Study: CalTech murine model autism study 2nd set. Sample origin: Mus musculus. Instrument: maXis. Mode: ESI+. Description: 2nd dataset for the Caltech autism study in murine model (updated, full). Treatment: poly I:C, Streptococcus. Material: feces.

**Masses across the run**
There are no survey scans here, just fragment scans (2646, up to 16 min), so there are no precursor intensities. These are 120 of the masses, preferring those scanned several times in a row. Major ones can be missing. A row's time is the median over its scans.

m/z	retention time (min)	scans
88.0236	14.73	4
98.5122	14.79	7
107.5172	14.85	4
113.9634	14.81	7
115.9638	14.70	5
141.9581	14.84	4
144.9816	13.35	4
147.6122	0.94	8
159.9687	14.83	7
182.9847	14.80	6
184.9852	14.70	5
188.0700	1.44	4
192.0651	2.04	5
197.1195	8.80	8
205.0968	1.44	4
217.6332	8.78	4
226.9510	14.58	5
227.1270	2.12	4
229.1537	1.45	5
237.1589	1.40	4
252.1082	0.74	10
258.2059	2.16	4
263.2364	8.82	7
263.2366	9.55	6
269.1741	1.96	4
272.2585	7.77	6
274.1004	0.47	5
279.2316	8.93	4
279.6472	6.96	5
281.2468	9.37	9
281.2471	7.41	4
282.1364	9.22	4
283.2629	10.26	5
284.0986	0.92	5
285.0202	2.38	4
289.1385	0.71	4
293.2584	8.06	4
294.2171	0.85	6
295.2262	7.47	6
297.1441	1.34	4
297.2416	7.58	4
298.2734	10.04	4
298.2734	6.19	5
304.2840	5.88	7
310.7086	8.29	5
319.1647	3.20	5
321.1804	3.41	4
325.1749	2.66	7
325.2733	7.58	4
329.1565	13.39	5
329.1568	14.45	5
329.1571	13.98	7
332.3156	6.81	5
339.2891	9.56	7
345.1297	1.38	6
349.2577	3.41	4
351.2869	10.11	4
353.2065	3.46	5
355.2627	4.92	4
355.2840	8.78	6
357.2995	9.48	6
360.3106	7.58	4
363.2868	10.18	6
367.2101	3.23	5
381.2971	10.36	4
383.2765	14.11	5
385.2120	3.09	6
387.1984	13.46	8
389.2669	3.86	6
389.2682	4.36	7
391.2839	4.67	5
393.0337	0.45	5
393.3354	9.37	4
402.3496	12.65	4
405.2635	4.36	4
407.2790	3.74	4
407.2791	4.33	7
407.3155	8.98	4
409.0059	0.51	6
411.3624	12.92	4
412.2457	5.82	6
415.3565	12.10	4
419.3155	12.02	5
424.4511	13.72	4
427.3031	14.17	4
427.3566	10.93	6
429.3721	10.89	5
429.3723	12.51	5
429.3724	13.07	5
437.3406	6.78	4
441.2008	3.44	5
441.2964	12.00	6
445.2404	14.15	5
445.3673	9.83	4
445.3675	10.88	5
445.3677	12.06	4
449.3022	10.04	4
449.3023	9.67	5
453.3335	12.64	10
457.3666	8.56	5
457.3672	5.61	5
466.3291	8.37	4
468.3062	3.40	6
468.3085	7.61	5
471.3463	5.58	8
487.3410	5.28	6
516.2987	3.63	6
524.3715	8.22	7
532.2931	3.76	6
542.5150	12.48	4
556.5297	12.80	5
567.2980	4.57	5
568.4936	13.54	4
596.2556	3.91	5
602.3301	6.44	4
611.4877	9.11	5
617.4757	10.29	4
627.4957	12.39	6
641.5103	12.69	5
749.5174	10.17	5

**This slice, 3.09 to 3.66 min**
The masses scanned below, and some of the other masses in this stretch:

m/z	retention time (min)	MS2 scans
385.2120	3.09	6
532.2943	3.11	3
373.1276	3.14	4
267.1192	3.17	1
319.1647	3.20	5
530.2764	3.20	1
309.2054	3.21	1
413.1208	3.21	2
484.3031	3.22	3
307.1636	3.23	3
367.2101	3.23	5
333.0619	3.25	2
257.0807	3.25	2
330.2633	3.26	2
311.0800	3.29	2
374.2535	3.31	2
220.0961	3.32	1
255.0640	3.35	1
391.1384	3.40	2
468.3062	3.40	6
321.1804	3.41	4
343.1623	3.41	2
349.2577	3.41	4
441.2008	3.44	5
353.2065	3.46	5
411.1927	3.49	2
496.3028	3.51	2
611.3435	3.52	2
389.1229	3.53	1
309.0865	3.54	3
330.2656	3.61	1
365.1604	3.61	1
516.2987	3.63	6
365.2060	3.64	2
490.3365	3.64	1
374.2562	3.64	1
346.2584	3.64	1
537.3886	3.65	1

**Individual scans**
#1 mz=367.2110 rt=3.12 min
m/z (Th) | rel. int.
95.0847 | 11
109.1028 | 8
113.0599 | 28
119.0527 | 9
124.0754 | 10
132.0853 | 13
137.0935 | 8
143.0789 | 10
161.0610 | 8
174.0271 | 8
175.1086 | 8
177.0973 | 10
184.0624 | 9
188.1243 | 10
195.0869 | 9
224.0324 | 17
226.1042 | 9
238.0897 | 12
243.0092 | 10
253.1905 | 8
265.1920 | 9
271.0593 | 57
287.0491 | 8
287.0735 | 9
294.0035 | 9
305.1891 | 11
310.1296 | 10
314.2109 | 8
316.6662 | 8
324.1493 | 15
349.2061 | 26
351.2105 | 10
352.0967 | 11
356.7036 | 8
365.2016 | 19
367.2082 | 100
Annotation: By mass alone: 124.0754 C7H10NO+, 113.0599 C6H9O2+.

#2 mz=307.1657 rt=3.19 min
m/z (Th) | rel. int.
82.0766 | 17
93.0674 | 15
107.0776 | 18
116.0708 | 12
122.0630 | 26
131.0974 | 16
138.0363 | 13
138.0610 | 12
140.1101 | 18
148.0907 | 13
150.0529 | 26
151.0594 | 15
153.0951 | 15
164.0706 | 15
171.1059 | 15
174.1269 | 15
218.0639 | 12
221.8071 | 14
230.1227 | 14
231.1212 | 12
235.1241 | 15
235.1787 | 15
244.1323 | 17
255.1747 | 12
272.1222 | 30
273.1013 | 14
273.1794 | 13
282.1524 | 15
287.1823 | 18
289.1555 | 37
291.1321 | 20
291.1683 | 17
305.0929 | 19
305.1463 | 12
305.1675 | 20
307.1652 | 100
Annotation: Best ion formula, uncertain: C16H23N2O4+. A better scan would help confirm this. Much of the strong signal is not assigned to this ion.

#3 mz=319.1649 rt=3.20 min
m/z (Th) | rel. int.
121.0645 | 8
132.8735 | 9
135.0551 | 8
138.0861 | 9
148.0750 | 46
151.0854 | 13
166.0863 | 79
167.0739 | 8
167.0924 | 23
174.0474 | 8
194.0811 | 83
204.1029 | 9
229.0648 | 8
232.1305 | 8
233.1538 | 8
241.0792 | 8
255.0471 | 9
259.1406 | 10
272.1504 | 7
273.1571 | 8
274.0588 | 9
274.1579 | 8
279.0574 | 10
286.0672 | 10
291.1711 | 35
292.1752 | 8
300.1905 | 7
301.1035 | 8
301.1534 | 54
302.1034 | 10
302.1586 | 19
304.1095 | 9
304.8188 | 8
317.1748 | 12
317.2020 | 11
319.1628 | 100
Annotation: Candidate ion formulas, none certain: C17H23N2O4+ 0.84. Top candidate: [M+H]+ of C17H22N2O4. Assuming C17H23N2O4+: fragment formulas: 301.1534 C17H21N2O3+, 291.1711 C16H23N2O3+, 233.1538 C15H21O2+, 194.0811 C10H12NO3+, 166.0863 C9H12NO2+, 151.0854 C8H11N2O+, 148.0750 C9H10NO+, 135.0551 C7H7N2O+, 121.0645 C8H9O+. Precursor loses H2O to 301.1534, CO to 291.1711.

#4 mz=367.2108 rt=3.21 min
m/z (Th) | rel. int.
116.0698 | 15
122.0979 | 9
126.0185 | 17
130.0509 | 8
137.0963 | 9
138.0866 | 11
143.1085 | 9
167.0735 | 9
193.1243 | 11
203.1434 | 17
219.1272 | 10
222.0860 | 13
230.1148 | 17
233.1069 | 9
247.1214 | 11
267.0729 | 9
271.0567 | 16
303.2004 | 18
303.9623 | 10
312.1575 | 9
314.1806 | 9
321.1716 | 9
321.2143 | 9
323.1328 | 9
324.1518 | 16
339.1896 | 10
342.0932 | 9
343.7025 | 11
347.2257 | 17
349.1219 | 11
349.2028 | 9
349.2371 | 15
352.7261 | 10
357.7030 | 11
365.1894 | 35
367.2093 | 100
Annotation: By mass alone: 137.0963 C9H13O+, 126.0185 C5H4NO3+, 116.0698 C5H10NO2+.

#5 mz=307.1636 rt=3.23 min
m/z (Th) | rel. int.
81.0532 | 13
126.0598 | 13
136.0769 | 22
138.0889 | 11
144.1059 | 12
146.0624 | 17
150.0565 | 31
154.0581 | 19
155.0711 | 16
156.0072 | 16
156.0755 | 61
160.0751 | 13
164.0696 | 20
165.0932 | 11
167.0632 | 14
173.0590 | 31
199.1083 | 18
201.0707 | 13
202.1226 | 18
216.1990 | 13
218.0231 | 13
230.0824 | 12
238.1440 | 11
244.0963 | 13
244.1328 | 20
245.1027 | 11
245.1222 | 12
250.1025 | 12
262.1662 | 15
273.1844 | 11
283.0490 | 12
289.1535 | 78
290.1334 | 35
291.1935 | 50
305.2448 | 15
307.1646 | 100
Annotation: Best ion formula, uncertain: C16H23N2O4+. A better scan would help confirm this.

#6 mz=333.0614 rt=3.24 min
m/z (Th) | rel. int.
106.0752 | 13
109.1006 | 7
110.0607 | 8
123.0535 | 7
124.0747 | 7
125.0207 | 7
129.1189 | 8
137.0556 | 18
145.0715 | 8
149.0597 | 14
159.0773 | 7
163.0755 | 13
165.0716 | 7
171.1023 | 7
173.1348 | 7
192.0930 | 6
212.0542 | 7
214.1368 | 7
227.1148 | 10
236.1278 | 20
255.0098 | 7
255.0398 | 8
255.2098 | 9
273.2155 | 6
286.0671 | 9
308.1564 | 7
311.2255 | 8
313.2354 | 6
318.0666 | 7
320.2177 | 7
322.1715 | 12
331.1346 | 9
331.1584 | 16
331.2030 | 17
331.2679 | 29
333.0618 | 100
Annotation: Composition C12H14N4NaO4S+; not identified further. This ion alone may not settle the call.

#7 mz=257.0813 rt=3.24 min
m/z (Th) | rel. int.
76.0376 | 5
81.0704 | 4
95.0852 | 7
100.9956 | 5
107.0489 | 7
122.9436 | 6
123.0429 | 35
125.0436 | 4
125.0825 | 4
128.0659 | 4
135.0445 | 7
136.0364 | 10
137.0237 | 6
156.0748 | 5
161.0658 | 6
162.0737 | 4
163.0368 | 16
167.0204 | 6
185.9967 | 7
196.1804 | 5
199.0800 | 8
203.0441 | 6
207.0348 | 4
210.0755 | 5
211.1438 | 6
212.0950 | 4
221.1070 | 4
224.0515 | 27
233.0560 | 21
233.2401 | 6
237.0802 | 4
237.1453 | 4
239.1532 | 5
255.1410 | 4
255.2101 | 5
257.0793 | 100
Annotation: Composition C15H13O4+; not identified further. A better scan would help confirm this.

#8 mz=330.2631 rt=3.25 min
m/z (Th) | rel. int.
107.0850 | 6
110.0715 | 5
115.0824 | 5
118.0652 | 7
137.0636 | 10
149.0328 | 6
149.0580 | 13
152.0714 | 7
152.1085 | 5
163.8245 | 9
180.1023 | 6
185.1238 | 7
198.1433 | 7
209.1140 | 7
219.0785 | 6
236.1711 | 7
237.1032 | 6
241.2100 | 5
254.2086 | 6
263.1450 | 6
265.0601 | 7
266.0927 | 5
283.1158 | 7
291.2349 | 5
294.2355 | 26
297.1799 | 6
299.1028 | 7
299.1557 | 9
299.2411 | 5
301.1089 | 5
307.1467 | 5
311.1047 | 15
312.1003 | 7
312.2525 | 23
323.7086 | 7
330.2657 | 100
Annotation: Precursor loses H2O to 312.2525. By mass alone: 118.0652 C8H8N+, 107.0850 C8H11+.

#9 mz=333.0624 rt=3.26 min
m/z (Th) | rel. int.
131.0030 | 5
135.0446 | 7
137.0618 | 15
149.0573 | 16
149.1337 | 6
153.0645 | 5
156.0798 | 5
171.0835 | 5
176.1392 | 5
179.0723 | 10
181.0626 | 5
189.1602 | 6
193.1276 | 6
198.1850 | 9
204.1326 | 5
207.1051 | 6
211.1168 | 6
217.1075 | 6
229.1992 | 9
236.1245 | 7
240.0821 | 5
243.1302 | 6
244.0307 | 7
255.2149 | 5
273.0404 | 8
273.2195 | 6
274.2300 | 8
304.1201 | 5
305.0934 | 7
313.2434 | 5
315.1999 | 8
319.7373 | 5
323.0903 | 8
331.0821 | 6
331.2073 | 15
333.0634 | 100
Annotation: Composition C12H14N4NaO4S+; not identified further. This ion alone may not settle the call.

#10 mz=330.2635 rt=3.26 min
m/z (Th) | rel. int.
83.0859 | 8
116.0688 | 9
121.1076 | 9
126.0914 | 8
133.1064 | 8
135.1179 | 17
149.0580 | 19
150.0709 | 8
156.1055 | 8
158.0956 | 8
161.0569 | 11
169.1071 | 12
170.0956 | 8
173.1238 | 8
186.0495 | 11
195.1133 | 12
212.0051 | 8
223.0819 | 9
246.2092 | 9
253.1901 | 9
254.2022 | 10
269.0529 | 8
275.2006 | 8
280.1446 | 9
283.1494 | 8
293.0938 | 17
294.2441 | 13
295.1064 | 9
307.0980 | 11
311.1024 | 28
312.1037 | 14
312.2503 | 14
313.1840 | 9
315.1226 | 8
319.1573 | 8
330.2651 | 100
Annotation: Best ion formula, uncertain: C18H36NO4+.

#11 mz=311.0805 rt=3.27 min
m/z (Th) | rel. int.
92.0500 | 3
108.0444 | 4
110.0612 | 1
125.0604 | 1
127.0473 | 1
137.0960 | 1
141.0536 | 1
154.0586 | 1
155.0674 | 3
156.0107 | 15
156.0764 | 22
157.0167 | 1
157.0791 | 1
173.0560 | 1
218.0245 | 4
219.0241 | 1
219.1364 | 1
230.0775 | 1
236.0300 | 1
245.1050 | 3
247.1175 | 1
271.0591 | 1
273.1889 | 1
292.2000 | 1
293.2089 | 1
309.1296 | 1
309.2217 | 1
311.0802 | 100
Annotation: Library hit: Sulfadimethoxine; C12H14N4O4S; [M+H]+; COc1cc(NS(=O)(=O)c2ccc(N)cc2)nc(OC)n1. The spectrum does not separate it from Sulfadoxine (COc1ncnc(NS(=O)(=O)c2ccc(N)cc2)c1OC). (Benzenoids > Benzene and substituted derivatives).
Fragment ions:
- 92.0500 C6H6N+
- 108.0444 C6H6NO+
- 156.0107 C6H6NO2S+
- 156.0764 C6H10N3O2+
- 173.0560 C6H9N2O4+
- 218.0245 C9H6N4OS+•
- 311.0802 C12H15N4O4S+ precursor

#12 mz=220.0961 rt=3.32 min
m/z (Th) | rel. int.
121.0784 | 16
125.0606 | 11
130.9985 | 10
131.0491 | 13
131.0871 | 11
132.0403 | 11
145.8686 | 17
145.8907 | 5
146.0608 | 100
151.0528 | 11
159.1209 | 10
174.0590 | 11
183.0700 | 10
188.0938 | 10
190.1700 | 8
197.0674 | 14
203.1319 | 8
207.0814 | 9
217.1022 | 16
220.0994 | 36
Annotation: Composition C12H14NO3+; not identified further. A better scan would help confirm this.

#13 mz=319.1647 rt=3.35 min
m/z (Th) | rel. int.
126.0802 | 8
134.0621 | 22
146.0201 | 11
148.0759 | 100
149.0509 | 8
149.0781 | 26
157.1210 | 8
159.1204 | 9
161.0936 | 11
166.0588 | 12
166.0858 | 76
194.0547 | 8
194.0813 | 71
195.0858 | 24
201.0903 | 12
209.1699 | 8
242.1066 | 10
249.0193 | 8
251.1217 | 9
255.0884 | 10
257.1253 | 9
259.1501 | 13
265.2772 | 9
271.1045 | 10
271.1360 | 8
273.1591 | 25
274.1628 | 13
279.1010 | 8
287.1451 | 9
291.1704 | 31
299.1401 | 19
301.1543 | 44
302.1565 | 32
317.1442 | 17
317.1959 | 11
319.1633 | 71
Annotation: Ion C17H23N2O4+, likely [M+H]+ of C17H22N2O4; structure open.
Fragment ions:
- 148.0759 C9H10NO+
- 166.0858 C9H12NO2+
- 194.0813 C10H12NO3+
- 201.0903 C13H13O2+
- 273.1591 C16H21N2O2+ loss of CH2O2
- 291.1704 C16H23N2O3+ loss of CO
- 301.1543 C17H21N2O3+ loss of H2O
- 319.1633 C17H23N2O4+ precursor

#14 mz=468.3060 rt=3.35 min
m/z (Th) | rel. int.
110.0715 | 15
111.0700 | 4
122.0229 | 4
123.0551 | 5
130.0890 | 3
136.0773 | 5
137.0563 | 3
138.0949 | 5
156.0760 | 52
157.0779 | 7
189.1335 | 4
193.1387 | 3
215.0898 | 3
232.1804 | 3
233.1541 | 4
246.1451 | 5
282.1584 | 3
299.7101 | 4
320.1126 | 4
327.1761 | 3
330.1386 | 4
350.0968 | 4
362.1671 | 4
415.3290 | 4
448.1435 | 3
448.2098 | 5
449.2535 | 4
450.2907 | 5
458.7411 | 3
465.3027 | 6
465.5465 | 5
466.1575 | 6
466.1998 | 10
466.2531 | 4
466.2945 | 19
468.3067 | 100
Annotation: Best ion formula, uncertain: C24H42N3O6+. Likely class: Carboxylic acids and derivatives.
Fragment ions:
- 110.0715 C5H8N3+
- 122.0229 C6H4NO2+
- 123.0551 C6H7N2O+
- 137.0563 C3H9N2O4+
- 156.0760 C6H10N3O2+
- 232.1804 C14H22N3+
- 233.1541 C15H21O2+
- 246.1451 C10H20N3O4+
- 468.3067 C24H42N3O6+ precursor
Candidates for C24H41N3O6 [M+H]+, with the chance of each:
- CCCCCCCCC1OOC(CCCCCCCC(=O)NC(Cc2cnc[nH]2)C(=O)O)O1 (in silico), p=11%
- none of these, p=89%

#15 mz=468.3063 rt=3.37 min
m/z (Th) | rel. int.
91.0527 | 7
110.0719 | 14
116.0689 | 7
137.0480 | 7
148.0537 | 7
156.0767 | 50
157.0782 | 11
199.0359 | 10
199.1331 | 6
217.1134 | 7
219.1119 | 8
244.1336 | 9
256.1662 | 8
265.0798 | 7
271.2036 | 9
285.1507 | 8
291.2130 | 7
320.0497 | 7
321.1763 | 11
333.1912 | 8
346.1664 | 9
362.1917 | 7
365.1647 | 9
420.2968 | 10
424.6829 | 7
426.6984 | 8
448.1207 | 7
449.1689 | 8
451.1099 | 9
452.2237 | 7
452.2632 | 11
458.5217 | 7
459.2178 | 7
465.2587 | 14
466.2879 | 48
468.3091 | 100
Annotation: By mass alone: 156.0767 C6H10N3O2+.

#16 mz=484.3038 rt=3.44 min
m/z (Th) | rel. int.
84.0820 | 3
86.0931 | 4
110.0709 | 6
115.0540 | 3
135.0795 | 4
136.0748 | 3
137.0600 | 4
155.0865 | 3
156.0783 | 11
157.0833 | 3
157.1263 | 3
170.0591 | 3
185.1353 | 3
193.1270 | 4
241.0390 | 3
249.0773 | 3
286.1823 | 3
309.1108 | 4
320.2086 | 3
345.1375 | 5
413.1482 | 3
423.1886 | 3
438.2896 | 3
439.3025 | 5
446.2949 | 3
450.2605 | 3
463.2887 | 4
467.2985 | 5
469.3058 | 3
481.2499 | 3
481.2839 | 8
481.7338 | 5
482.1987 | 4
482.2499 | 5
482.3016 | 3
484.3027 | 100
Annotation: By mass alone: 137.0600 C8H9O2+, 115.0540 C9H7+, 110.0709 C5H8N3+. Commonly read as 110.0709 (histidine immonium), though other structures fit.

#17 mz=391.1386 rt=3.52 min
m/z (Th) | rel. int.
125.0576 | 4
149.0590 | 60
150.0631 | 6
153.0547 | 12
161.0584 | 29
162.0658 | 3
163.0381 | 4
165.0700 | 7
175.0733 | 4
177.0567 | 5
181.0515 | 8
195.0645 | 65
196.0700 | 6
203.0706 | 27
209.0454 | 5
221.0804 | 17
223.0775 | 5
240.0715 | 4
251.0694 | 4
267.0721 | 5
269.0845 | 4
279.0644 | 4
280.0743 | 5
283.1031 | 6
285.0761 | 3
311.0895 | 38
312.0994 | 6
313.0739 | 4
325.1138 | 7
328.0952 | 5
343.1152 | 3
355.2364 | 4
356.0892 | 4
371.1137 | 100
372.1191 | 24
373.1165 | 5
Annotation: Ion C20H23O8+, likely [M+H]+ of C20H22O8; structure open.

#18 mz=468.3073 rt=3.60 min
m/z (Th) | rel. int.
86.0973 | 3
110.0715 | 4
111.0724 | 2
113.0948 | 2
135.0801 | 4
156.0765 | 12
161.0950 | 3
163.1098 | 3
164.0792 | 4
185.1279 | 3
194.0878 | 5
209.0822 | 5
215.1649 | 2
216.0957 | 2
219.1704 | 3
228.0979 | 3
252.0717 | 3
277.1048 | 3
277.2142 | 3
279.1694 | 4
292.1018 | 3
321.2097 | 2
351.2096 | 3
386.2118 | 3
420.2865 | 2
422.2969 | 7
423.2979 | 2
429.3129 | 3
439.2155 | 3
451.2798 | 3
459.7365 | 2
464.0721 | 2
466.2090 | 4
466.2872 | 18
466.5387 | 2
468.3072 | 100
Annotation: Best ion formula, uncertain: C22H47NO7P+. A better scan would help confirm this.

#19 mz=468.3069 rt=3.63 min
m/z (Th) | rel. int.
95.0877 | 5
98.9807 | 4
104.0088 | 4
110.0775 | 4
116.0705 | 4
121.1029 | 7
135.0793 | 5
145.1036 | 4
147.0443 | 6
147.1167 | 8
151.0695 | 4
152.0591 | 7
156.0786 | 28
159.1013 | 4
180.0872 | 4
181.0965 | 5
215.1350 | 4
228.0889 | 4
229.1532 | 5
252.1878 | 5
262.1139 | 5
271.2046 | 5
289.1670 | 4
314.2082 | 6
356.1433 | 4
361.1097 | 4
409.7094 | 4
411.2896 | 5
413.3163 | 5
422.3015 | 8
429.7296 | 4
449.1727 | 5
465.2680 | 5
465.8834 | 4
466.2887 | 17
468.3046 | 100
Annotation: Precursor loses CH2O2 to 422.3015. By mass alone: 159.1013 C8H15O3+, 147.1167 C11H15+, 116.0705 C5H10NO2+.

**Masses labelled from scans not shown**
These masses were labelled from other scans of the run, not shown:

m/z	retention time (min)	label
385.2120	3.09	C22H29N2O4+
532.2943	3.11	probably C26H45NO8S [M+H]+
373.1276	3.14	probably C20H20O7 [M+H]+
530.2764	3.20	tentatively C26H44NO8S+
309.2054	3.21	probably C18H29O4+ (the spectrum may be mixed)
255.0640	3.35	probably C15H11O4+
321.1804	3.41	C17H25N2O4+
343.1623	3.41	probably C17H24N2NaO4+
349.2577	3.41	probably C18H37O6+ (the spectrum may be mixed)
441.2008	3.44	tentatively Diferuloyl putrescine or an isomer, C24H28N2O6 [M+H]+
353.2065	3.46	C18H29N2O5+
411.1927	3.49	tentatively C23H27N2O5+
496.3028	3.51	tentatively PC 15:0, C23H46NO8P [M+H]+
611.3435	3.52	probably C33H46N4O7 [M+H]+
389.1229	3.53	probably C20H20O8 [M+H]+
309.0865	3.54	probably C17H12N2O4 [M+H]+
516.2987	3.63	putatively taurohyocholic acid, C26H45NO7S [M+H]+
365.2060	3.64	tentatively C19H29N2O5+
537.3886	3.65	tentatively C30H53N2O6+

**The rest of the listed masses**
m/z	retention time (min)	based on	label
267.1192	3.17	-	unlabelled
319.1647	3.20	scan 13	probably C17H22N2O4 [M+H]+
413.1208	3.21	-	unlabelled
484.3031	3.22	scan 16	unlabelled
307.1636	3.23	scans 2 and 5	tentatively C16H23N2O4+ (the spectrum may be mixed)
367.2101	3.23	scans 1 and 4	unlabelled
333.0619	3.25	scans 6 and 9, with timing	probably [M+Na]+ of the molecule that gives 311.0800 (putatively Sulfadimethoxine or an isomer), often an added standard
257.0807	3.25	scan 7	probably C15H13O4+
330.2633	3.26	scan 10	tentatively C18H36NO4+
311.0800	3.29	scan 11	putatively Sulfadimethoxine or an isomer, C12H14N4O4S [M+H]+, often an added standard
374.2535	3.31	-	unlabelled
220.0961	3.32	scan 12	probably C12H14NO3+
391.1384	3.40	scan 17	probably C20H22O8 [M+H]+
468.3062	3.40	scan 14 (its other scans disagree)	tentatively C24H42N3O6+
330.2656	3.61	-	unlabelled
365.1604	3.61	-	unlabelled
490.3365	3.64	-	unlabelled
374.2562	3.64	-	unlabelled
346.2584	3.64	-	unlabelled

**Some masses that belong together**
- At 3.29 min, 2 masses probably come from one molecule, putatively Sulfadimethoxine or an isomer (C12H14N4O4S), often an added standard: 311.0800 [M+H]+ and 333.0619 [M+Na]+.